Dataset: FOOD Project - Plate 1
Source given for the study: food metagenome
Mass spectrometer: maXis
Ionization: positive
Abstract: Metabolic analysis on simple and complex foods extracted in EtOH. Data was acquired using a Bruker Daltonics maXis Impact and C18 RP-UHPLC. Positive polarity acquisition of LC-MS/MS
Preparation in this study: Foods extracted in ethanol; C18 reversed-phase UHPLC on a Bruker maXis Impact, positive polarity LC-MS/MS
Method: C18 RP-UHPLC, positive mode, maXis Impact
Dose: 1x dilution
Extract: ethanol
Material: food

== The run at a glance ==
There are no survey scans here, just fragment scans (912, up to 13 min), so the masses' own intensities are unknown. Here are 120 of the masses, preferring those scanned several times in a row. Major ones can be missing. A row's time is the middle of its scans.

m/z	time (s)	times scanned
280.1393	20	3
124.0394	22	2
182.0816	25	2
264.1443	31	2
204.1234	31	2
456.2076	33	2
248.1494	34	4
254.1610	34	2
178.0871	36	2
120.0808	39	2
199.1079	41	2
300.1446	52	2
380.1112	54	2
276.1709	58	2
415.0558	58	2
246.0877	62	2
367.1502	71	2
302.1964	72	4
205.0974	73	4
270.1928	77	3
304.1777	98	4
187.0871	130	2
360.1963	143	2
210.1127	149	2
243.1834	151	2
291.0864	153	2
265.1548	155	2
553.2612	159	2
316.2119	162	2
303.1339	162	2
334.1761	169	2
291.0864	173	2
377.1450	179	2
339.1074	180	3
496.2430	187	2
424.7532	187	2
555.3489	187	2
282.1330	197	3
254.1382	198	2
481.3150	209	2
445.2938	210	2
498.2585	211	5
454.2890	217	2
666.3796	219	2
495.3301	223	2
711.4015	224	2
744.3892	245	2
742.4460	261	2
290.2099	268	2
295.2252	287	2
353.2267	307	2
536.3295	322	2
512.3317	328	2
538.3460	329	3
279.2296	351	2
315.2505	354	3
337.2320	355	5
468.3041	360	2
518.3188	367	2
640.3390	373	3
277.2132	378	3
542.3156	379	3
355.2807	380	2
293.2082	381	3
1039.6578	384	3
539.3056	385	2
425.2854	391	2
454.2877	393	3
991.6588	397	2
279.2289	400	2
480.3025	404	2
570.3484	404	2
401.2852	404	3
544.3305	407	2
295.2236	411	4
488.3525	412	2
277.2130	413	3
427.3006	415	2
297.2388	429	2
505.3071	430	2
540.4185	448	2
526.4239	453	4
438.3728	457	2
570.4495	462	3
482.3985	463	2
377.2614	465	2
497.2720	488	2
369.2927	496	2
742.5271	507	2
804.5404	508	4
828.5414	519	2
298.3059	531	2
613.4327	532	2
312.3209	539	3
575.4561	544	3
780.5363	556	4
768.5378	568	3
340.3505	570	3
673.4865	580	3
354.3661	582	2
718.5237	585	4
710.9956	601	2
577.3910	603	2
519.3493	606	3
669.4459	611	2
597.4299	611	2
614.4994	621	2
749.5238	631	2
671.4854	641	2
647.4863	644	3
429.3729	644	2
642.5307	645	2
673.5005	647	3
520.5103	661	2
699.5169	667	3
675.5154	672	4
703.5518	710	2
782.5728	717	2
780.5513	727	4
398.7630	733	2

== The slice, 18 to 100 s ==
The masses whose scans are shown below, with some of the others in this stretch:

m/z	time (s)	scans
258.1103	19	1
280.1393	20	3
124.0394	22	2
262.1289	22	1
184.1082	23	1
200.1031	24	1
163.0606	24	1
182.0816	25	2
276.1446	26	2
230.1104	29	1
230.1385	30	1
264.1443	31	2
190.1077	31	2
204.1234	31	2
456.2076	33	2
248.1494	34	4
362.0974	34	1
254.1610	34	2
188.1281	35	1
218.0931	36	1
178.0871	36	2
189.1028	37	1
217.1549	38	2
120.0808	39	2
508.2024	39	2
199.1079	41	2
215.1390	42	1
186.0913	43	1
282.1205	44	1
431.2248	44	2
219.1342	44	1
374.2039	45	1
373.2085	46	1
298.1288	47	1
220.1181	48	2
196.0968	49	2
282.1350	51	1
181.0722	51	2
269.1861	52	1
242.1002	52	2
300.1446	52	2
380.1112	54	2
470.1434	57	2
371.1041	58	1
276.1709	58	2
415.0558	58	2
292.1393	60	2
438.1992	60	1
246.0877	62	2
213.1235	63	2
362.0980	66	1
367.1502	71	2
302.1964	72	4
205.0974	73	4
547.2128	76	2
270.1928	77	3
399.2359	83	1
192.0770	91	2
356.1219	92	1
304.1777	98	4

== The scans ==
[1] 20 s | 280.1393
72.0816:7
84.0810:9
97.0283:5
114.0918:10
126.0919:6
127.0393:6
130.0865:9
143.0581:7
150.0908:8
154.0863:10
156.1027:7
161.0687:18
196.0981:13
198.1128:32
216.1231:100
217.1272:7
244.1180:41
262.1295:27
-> Likely formula C11H21NO7 ([M+H]+, ion C11H22NO7+). Estimated probability 0.99.
Peaks: 262.1295 C11H20NO6+; 244.1180 C11H18NO5+; 216.1231 C10H18NO4+; 198.1128 C10H16NO3+; 196.0981 C10H14NO3+; 156.1027 C8H14NO2+; 154.0863 C8H12NO2+; 150.0908 C9H12NO+; 130.0865 C6H12NO2+; 127.0393 C6H7O3+; 126.0919 C7H12NO+; 114.0918 C6H12NO+; 97.0283 C5H5O2+; 84.0810 C5H10N+; 72.0816 C4H10N+
Possible structures for C11H21NO7 [M+H]+ (probability): CC(C)C(NCC(=O)C(O)C(O)C(O)CO)C(=O)O (0.22); N-(1-Deoxy-1-fructosyl)valine, CC(C)C(NCC1(O)OC(CO)C(O)C1O)C(=O)O (0.20); N-(1-deoxy-fructopyranos-1-yl)-valine betaine, CC(C)C(NCC1(O)OCC(O)C(O)C1O)C(=O)O (0.19); CC(C)C(NC(C=O)C(O)C(O)C(O)CO)C(=O)O (0.08); not listed (0.31)

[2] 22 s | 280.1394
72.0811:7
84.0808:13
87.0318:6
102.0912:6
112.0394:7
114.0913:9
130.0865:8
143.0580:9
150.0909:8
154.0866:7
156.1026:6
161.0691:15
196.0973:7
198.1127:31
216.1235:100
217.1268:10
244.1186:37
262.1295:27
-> Likely formula C11H21NO7 ([M+H]+, ion C11H22NO7+). Estimated probability 0.99. Class: Carboxylic acids and derivatives.
Peaks: 262.1295 C11H20NO6+; 244.1186 C11H18NO5+; 216.1235 C10H18NO4+; 198.1127 C10H16NO3+; 196.0973 C10H14NO3+; 156.1026 C8H14NO2+; 154.0866 C8H12NO2+; 150.0909 C9H12NO+; 130.0865 C6H12NO2+; 114.0913 C6H12NO+; 112.0394 C5H6NO2+; 102.0912 C5H12NO+; 84.0808 C5H10N+; 72.0811 C4H10N+
Possible structures for C11H21NO7 [M+H]+ (probability): CC(C)C(NCC(=O)C(O)C(O)C(O)CO)C(=O)O (0.22); N-(1-Deoxy-1-fructosyl)valine, CC(C)C(NCC1(O)OC(CO)C(O)C1O)C(=O)O (0.20); N-(1-deoxy-fructopyranos-1-yl)-valine betaine, CC(C)C(NCC1(O)OCC(O)C(O)C1O)C(=O)O (0.19); CC(C)C(NC(C=O)C(O)C(O)C(O)CO)C(=O)O (0.08); not listed (0.31)

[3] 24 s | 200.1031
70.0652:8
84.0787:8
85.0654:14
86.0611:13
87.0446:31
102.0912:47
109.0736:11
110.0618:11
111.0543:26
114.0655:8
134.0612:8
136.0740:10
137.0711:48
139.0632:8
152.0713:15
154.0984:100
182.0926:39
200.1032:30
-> Tentative composition C8H14N3O3+. Estimated probability 0.89.
Peaks: 200.1032 precursor; 182.0926 C8H12N3O2+; 154.0984 C7H12N3O+; 137.0711 C7H9N2O+; 114.0655 C4H8N3O+; 111.0543 C5H7N2O+; 102.0912 C5H12NO+; 87.0446 C4H7O2+; 86.0611 C4H8NO+; 85.0654 C5H9O+; 84.0787 C5H10N+; 70.0652 C4H8N+

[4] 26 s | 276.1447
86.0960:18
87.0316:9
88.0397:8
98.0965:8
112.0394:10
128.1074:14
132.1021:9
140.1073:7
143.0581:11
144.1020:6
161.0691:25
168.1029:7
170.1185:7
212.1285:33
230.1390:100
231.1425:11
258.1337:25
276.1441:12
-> Ion formula C12H22NO6+; adduct and structure open. Estimated probability 1.00.
Peaks: 276.1441 precursor; 258.1337 C12H20NO5+; 230.1390 C11H20NO4+; 212.1285 C11H18NO3+; 170.1185 C9H16NO2+; 168.1029 C9H14NO2+; 144.1020 C7H14NO2+; 140.1073 C8H14NO+; 132.1021 C6H14NO2+; 128.1074 C7H14NO+; 112.0394 C5H6NO2+; 98.0965 C6H12N+; 88.0397 C3H6NO2+; 86.0960 C5H12N+
Possible structures for C12H23NO7 [M+H-H2O]+ (probability): CC(C)CC(NCC(=O)C(O)C(O)C(O)CO)C(=O)O (0.18); CC(C)CC(NC(C=O)C(O)C(O)C(O)CO)C(=O)O (0.16); not listed (0.66)

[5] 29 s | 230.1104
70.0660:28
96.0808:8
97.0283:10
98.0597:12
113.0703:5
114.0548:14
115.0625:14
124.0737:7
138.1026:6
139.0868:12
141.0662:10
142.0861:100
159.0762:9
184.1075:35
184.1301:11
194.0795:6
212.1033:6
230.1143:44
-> Tentative composition C9H16N3O4+. This spectrum alone may not be enough to confirm it. Estimated probability 0.52.
Peaks: 230.1143 precursor; 212.1033 C9H14N3O3+; 184.1075 C8H14N3O2+; 159.0762 C6H11N2O3+; 142.0861 C7H12NO2+; 141.0662 C6H9N2O2+; 139.0868 C7H11N2O+; 138.1026 C7H12N3+; 124.0737 C7H10NO+; 114.0548 C5H8NO2+; 113.0703 C5H9N2O+; 98.0597 C5H8NO+; 97.0283 C5H5O2+; 96.0808 C6H10N+; 70.0660 C4H8N+

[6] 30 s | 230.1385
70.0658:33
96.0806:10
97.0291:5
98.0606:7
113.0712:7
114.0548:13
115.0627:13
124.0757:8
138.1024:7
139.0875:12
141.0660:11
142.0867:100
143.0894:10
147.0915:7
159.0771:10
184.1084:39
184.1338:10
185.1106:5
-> Likely formula C11H19NO4 ([M+H]+, ion C11H20NO4+). Estimated probability 0.77.
Peaks: 184.1338 C10H18NO2+; 142.0867 C7H12NO2+; 124.0757 C7H10NO+; 114.0548 C5H8NO2+; 98.0606 C5H8NO+; 97.0291 C5H5O2+; 96.0806 C6H10N+; 70.0658 C4H8N+

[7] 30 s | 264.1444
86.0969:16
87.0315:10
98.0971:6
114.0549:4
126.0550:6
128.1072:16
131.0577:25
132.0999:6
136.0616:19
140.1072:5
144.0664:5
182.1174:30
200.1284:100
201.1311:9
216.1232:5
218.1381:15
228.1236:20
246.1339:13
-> Likely formula C11H21NO6 ([M+H]+, ion C11H22NO6+). Estimated probability 0.98.
Peaks: 246.1339 C11H20NO5+; 228.1236 C11H18NO4+; 218.1381 C10H20NO4+; 216.1232 C10H18NO4+; 200.1284 C10H18NO3+; 182.1174 C10H16NO2+; 144.0664 C6H10NO3+; 140.1072 C8H14NO+; 136.0616 C4H10NO4+; 132.0999 C6H14NO2+; 128.1072 C7H14NO+; 126.0550 C6H8NO2+; 98.0971 C6H12N+; 86.0969 C5H12N+
Possible structures for C11H21NO6 [M+H]+ (probability): CC(C)CC(NCC(=O)C(O)C(O)CO)C(=O)O (0.19); CC(C)CC(NCC1(O)OCC(O)C1O)C(=O)O (in silico) (0.16); not listed (0.65)

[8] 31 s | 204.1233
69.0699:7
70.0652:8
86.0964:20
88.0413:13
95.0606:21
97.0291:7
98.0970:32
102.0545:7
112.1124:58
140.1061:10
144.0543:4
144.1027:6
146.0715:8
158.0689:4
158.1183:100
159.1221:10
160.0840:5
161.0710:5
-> Ion formula C9H18NO4+; adduct and structure open. Estimated probability 0.99.
Peaks: 158.1183 C8H16NO2+; 144.1027 C7H14NO2+; 140.1061 C8H14NO+; 112.1124 C7H14N+; 102.0545 C4H8NO2+; 98.0970 C6H12N+; 97.0291 C5H5O2+; 86.0964 C5H12N+; 70.0652 C4H8N+; 69.0699 C5H9+

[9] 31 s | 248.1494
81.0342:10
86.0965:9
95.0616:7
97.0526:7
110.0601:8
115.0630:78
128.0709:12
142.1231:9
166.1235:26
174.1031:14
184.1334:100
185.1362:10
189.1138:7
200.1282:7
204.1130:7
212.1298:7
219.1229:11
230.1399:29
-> Likely formula C11H21NO5 ([M+H]+, ion C11H22NO5+). Estimated probability 0.91.
Peaks: 230.1399 C11H20NO4+; 219.1229 C10H19O5+; 212.1298 C11H18NO3+; 200.1282 C10H18NO3+; 184.1334 C10H18NO2+; 166.1235 C10H16NO+; 142.1231 C8H16NO+; 128.0709 C6H10NO2+; 110.0601 C6H8NO+; 86.0965 C5H12N+; 81.0342 C5H5O+

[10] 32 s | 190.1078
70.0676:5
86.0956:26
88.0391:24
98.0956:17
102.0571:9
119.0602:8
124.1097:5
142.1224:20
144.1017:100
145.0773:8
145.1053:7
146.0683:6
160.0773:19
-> Ion formula C8H16NO4+; adduct and structure open. Estimated probability 1.00.
Peaks: 144.1017 C7H14NO2+; 98.0956 C6H12N+; 88.0391 C3H6NO2+; 86.0956 C5H12N+

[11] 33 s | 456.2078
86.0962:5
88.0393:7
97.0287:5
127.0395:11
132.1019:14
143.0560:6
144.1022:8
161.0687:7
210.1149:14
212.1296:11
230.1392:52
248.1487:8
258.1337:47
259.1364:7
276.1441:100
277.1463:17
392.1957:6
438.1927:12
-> Likely formula C18H33NO12 ([M+H]+, ion C18H34NO12+). Estimated probability 0.98.
Peaks: 438.1927 C18H32NO11+; 276.1441 C12H22NO6+; 258.1337 C12H20NO5+; 248.1487 C11H22NO5+; 230.1392 C11H20NO4+; 212.1296 C11H18NO3+; 144.1022 C7H14NO2+; 132.1019 C6H14NO2+; 127.0395 C6H7O3+; 97.0287 C5H5O2+; 88.0393 C3H6NO2+; 86.0962 C5H12N+
Possible structures for C18H33NO12 [M+H]+ (probability): CC(C)CC(NCC1(O)OCC(O)C(OC2OC(CO)C(O)C(O)C2O)C1O)C(=O)O (0.23); CC(C)CC(NCC1(O)OC(CO)C(OC2OC(CO)C(O)C(O)C2O)C1O)C(=O)O (0.13); not listed (0.64)

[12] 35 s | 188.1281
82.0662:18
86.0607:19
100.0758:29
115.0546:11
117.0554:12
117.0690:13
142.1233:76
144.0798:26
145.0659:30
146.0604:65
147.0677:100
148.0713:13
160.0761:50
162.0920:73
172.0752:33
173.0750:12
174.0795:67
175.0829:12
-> Likely formula C9H17NO3 ([M+H]+, ion C9H18NO3+). Much of the strong signal is not assigned to this ion.

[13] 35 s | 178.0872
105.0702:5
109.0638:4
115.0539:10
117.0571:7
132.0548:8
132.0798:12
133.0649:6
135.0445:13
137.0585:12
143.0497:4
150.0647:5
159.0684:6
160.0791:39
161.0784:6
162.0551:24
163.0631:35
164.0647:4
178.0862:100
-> Ion formula C10H12NO2+; adduct and structure open. Estimated probability 1.00.
Peaks: 178.0862 precursor; 162.0551 C9H8NO2+; 143.0497 C10H7O+; 137.0585 C8H9O2+; 135.0445 C8H7O2+; 133.0649 C9H9O+; 132.0798 C9H10N+; 115.0539 C9H7+; 109.0638 C7H9O+; 105.0702 C8H9+

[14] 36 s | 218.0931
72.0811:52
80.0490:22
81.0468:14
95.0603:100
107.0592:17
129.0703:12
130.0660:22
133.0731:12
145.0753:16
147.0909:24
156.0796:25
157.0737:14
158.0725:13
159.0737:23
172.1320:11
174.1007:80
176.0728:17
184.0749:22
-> Tentative composition C11H12N3O2+. This spectrum alone may not be enough to confirm it. Estimated probability 0.71.
Peaks: 174.1007 C10H12N3+; 157.0737 C10H9N2+; 147.0909 C9H11N2+; 145.0753 C9H9N2+; 130.0660 C9H8N+; 129.0703 C10H9+; 107.0592 C6H7N2+; 95.0603 C5H7N2+; 80.0490 C5H6N+

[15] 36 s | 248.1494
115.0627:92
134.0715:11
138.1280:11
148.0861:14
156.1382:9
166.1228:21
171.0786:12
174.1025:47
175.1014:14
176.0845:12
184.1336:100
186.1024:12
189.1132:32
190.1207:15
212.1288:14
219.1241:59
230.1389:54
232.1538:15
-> Likely formula C11H21NO5 ([M+H]+, ion C11H22NO5+). Estimated probability 0.91.
Peaks: 230.1389 C11H20NO4+; 219.1241 C10H19O5+; 212.1288 C11H18NO3+; 189.1132 C9H17O4+; 184.1336 C10H18NO2+; 166.1228 C10H16NO+; 156.1382 C9H18NO+; 138.1280 C9H16N+

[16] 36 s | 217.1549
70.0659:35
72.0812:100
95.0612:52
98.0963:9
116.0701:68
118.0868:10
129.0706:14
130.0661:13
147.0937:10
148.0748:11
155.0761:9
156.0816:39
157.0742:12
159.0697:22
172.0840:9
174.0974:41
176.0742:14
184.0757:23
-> Tentative composition C10H21N2O3+. Estimated probability 0.80.
Peaks: 118.0868 C5H12NO2+; 116.0701 C5H10NO2+; 98.0963 C6H12N+; 95.0612 C5H7N2+; 72.0812 C4H10N+; 70.0659 C4H8N+

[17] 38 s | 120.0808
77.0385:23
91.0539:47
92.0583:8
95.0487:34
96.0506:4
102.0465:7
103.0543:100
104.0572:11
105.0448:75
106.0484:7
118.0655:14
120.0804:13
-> Ion formula C8H10N+; adduct and structure open. Estimated probability 1.00.
Peaks: 120.0804 precursor; 103.0543 C8H7+; 91.0539 C7H7+; 77.0385 C6H5+

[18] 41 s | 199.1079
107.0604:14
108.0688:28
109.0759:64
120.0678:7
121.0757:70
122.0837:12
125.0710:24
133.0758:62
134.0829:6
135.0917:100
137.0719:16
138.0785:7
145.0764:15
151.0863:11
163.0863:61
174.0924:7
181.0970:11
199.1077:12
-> Likely formula C9H14N2O3 ([M+H]+, ion C9H15N2O3+). Estimated probability 0.99. Class: Diazines.
Peaks: 199.1077 precursor; 181.0970 C9H13N2O2+; 163.0863 C9H11N2O+; 151.0863 C8H11N2O+; 145.0764 C9H9N2+; 137.0719 C7H9N2O+; 135.0917 C8H11N2+; 133.0758 C8H9N2+; 125.0710 C6H9N2O+; 121.0757 C7H9N2+; 109.0759 C6H9N2+; 107.0604 C6H7N2+
Possible structures for C9H14N2O3 [M+H]+ (probability): 2-Methyl-3-(2',3',4'-trihydroxybutyl)pyrazine, Cc1nccnc1CC(O)C(O)CO (0.36); 4-(6-methylpyrazin-2-yl)butane-1,2,3-triol, Cc1cncc(CC(O)C(O)CO)n1 (0.17); not listed (0.47)

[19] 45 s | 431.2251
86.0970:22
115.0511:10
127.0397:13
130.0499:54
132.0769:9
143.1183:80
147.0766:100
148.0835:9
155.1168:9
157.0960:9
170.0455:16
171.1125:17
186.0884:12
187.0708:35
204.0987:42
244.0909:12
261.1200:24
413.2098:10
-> Likely formula C17H30N6O7 ([M+H]+, ion C17H31N6O7+). Estimated probability 0.94. Class: Polypeptides.
Peaks: 413.2098 C17H29N6O6+; 244.0909 C9H14N3O5+; 171.1125 C8H15N2O2+; 157.0960 C7H13N2O2+; 155.1168 C8H15N2O+; 147.0766 C5H11N2O3+; 143.1183 C7H15N2O+; 132.0769 C4H10N3O2+; 130.0499 C5H8NO3+; 127.0397 C6H7O3+; 115.0511 C4H7N2O2+; 86.0970 C5H12N+
Possible structures for C17H30N6O7 [M+H]+ (probability): CC(C)CC(NC(=O)CN)C(=O)NCC(=O)NCC(=O)NC(CCC(N)=O)C(=O)O (in silico) (0.10); not listed (0.90)

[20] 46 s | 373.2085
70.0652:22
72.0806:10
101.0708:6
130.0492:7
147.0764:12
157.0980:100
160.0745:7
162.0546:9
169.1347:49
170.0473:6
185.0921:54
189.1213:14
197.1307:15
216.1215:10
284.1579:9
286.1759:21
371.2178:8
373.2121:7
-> Tentative composition C16H29N4O6+. Estimated probability 0.56.
Peaks: 286.1759 C13H24N3O4+; 284.1579 C13H22N3O4+; 216.1215 C10H18NO4+; 189.1213 C8H17N2O3+; 185.0921 C8H13N2O3+; 169.1347 C9H17N2O+; 162.0546 C9H8NO2+; 160.0745 C10H10NO+; 157.0980 C7H13N2O2+; 147.0764 C5H11N2O3+; 130.0492 C5H8NO3+; 101.0708 C4H9N2O+; 72.0806 C4H10N+; 70.0652 C4H8N+

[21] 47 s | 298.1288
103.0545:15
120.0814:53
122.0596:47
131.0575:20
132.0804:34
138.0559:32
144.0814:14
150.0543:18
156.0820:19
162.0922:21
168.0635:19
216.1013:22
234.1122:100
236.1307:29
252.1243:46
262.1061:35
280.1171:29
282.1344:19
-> Likely formula C14H19NO6 ([M+H]+, ion C14H20NO6+). Estimated probability 0.82.
Peaks: 280.1171 C14H18NO5+; 262.1061 C14H16NO4+; 252.1243 C13H18NO4+; 234.1122 C13H16NO3+; 216.1013 C13H14NO2+; 168.0635 C8H10NO3+; 162.0922 C10H12NO+; 156.0820 C11H10N+; 150.0543 C8H8NO2+; 144.0814 C10H10N+; 138.0559 C7H8NO2+; 132.0804 C9H10N+; 122.0596 C7H8NO+; 120.0814 C8H10N+; 103.0545 C8H7+
Possible structures for C14H19NO6 [M+H]+ (probability): O=C(O)C(Cc1ccccc1)NCC(=O)C(O)C(O)CO (0.39); O=C(O)C(Cc1ccccc1)NCC1(O)OCC(O)C1O (0.20); not listed (0.41)

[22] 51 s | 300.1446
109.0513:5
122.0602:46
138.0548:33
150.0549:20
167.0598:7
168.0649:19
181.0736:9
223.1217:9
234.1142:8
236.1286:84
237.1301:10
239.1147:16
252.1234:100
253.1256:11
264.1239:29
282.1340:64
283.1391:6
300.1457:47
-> Tentative composition C14H22NO6+. Estimated probability 0.64.
Peaks: 300.1457 precursor; 282.1340 C14H20NO5+; 264.1239 C14H18NO4+; 252.1234 C13H18NO4+; 236.1286 C13H18NO3+; 234.1142 C13H16NO3+; 168.0649 C8H10NO3+; 150.0549 C8H8NO2+; 138.0548 C7H8NO2+; 122.0602 C7H8NO+

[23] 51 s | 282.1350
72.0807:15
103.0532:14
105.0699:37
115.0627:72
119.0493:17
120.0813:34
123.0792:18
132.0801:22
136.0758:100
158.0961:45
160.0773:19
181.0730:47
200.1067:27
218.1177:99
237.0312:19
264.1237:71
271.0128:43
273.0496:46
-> Likely formula C14H19NO5 ([M+H]+, ion C14H20NO5+). Estimated probability 0.83.
Peaks: 264.1237 C14H18NO4+; 218.1177 C13H16NO2+; 200.1067 C13H14NO+; 158.0961 C11H12N+; 136.0758 C8H10NO+; 132.0801 C9H10N+; 123.0792 C8H11O+; 120.0813 C8H10N+; 119.0493 C8H7O+; 105.0699 C8H9+; 103.0532 C8H7+; 72.0807 C4H10N+
Possible structures for C14H19NO5 [M+H]+ (probability): Sanfetrinem, COC1CCCC2C1=C(C(=O)O)N1C(=O)C(C(C)O)C21 (0.42); CC(C)(C)OC(=O)NC(Cc1ccc(O)cc1)C(=O)O (0.12); not listed (0.46)

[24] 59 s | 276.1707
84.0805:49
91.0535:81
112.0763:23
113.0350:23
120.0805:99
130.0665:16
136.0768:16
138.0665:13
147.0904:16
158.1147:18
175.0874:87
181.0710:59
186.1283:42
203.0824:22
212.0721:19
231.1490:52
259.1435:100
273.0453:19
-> Likely formula C15H21N3O2 ([M+H]+, ion C15H22N3O2+). Estimated probability 0.92.
Peaks: 259.1435 C15H19N2O2+; 231.1490 C14H19N2O+; 203.0824 C11H11N2O2+; 186.1283 C13H16N+; 175.0874 C10H11N2O+; 147.0904 C9H11N2+; 138.0665 C6H8N3O+; 136.0768 C8H10NO+; 130.0665 C9H8N+; 120.0805 C8H10N+; 113.0350 C4H5N2O2+; 112.0763 C6H10NO+; 91.0535 C7H7+; 84.0805 C5H10N+
Possible structures for C15H21N3O2 [M+H]+ (probability): 3-(4-aminobutyl)-6-benzylpiperazine-2,5-dione, NCCCCC1NC(=O)C(Cc2ccccc2)NC1=O (0.17); CC(C)(N)CC1NC(=O)C(Cc2ccccc2)NC1=O (in silico) (0.05); not listed (0.78)

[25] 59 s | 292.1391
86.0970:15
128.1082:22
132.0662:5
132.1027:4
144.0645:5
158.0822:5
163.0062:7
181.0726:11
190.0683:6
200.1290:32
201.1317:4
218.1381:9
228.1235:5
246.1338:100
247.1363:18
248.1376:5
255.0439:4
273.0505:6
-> Likely formula C12H21NO7 ([M+H]+, ion C12H22NO7+). Estimated probability 0.94. Class: Carboxylic acids and derivatives.
Peaks: 246.1338 C11H20NO5+; 228.1235 C11H18NO4+; 218.1381 C10H20NO4+; 200.1290 C10H18NO3+; 190.0683 C7H12NO5+; 158.0822 C7H12NO3+; 144.0645 C6H10NO3+; 132.1027 C6H14NO2+; 132.0662 C5H10NO3+; 128.1082 C7H14NO+; 86.0970 C5H12N+

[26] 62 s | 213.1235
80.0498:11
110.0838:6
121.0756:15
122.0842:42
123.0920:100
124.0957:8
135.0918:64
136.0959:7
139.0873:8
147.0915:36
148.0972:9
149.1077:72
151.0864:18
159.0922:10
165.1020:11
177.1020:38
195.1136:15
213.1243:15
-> Likely formula C10H16N2O3 ([M+H]+, ion C10H17N2O3+). Estimated probability 0.99.
Peaks: 213.1243 precursor; 195.1136 C10H15N2O2+; 177.1020 C10H13N2O+; 165.1020 C9H13N2O+; 159.0922 C10H11N2+; 151.0864 C8H11N2O+; 149.1077 C9H13N2+; 147.0915 C9H11N2+; 139.0873 C7H11N2O+; 135.0918 C8H11N2+; 123.0920 C7H11N2+; 121.0756 C7H9N2+; 80.0498 C5H6N+
Possible structures for C10H16N2O3 [M+H]+ (probability): 4-(5,6-dimethylpyrazin-2-yl)butane-1,2,3-triol, Cc1ncc(CC(O)C(O)CO)nc1C (0.13); Cc1cnc(C)c(CC(O)C(O)CO)n1 (in silico) (0.06); Cc1cnc(CC(O)C(O)CO)c(C)n1 (in silico) (0.03); not listed (0.78)

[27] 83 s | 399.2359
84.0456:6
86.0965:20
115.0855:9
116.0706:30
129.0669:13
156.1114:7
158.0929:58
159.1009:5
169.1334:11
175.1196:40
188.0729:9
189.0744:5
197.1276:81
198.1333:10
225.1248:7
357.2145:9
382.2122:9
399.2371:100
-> Likely Pyroglutamylisoleucylarginine, CCC(C)C(NC(=O)C1CCC(=O)N1)C(=O)NC(CCCN=C(N)N)C(=O)O or a close isomer (C17H30N6O5, [M+H]+). Estimated probability 0.90.
Peaks: 399.2371 precursor; 357.2145 C16H29N4O5+; 197.1276 C10H17N2O2+; 169.1334 C9H17N2O+; 159.1009 C8H15O3+; 158.0929 C6H12N3O2+; 129.0669 C5H9N2O2+; 116.0706 C5H10NO2+; 115.0855 C5H11N2O+; 86.0965 C5H12N+; 84.0456 C4H6NO+

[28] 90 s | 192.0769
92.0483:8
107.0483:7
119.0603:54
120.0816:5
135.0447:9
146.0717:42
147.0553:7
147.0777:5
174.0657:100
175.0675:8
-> Likely formula C9H9N3O2 ([M+H]+, ion C9H10N3O2+). Estimated probability 0.94.
Peaks: 174.0657 C9H8N3O+; 147.0553 C8H7N2O+; 146.0717 C8H8N3+; 135.0447 C8H7O2+; 120.0816 C8H10N+; 119.0603 C7H7N2+; 107.0483 C7H7O+; 92.0483 C6H6N+

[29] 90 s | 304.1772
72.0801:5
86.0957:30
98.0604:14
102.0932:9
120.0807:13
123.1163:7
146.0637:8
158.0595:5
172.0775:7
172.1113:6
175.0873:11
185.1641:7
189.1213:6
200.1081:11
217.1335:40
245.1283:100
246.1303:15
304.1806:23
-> Tentatively N=C(N)NCCCC1NC(=O)C(Cc2ccccc2)NC1=O or a related isomer (C15H21N5O2, [M+H]+). Estimated probability 0.50.
Peaks: 245.1283 C14H17N2O2+; 217.1335 C13H17N2O+; 200.1081 C13H14NO+; 175.0873 C10H11N2O+; 172.1113 C12H14N+; 158.0595 C10H8NO+; 123.1163 C9H15+; 120.0807 C8H10N+; 98.0604 C5H8NO+; 86.0957 C5H12N+; 72.0801 C4H10N+

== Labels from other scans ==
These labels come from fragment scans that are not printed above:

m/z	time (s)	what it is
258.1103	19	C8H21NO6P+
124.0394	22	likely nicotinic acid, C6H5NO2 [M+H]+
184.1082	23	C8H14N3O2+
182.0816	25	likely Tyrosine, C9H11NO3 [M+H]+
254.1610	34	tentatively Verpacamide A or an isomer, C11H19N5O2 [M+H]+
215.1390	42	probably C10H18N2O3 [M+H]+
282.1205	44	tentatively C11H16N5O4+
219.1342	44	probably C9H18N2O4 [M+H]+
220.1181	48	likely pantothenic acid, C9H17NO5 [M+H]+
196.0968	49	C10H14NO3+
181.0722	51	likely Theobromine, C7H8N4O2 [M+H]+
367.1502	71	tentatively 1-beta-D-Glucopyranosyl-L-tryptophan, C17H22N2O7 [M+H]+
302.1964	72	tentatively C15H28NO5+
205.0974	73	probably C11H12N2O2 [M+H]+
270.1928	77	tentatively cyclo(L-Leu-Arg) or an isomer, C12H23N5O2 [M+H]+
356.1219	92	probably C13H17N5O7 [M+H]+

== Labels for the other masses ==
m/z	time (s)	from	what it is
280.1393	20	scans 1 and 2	probably C11H21NO7 [M+H]+
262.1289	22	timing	probably [M+H-H2O]+ of the molecule that gives 280.1393 (C11H21NO7)
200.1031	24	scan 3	tentatively C8H14N3O3+
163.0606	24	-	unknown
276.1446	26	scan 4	C12H22NO6+
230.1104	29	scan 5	tentatively C9H16N3O4+
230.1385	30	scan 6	probably C11H19NO4 [M+H]+
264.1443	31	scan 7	probably C11H21NO6 [M+H]+
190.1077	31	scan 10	C8H16NO4+
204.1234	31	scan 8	C9H18NO4+
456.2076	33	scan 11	probably C18H33NO12 [M+H]+
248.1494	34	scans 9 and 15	probably C11H21NO5 [M+H]+
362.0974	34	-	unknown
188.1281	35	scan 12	probably C9H17NO3 [M+H]+ (the spectrum may be mixed)
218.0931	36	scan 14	tentatively C11H12N3O2+
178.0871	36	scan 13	C10H12NO2+
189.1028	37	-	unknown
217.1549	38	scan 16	tentatively C10H21N2O3+
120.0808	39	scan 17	C8H10N+
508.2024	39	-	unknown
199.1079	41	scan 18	probably C9H14N2O3 [M+H]+
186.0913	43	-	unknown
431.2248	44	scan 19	probably C17H30N6O7 [M+H]+
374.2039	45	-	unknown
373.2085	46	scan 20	tentatively C16H29N4O6+
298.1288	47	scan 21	probably C14H19NO6 [M+H]+
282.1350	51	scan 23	probably C14H19NO5 [M+H]+
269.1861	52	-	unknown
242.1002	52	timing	probably [M+Na]+ of the molecule that gives 220.1181 (likely pantothenic acid)
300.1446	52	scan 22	tentatively C14H22NO6+
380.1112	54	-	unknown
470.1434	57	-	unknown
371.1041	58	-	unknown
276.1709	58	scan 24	probably C15H21N3O2 [M+H]+
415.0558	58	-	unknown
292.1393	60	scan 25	probably C12H21NO7 [M+H]+
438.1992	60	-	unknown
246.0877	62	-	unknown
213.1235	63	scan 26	probably C10H16N2O3 [M+H]+
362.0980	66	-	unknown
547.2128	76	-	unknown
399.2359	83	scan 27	likely Pyroglutamylisoleucylarginine or an isomer, C17H30N6O5 [M+H]+
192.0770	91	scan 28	probably C9H9N3O2 [M+H]+
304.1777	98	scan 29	tentatively N=C(N)NCCCC1NC(=O)C(Cc2ccccc2)NC1=O or an isomer, C15H21N5O2 [M+H]+

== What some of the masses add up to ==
- At 20 s, 2 masses probably come from one molecule, C11H21NO7: 280.1393 [M+H]+ and 262.1289 [M+H-H2O]+.
- At 48 s, 2 masses probably come from one molecule, likely pantothenic acid (C9H17NO5): 220.1181 [M+H]+ and 242.1002 [M+Na]+.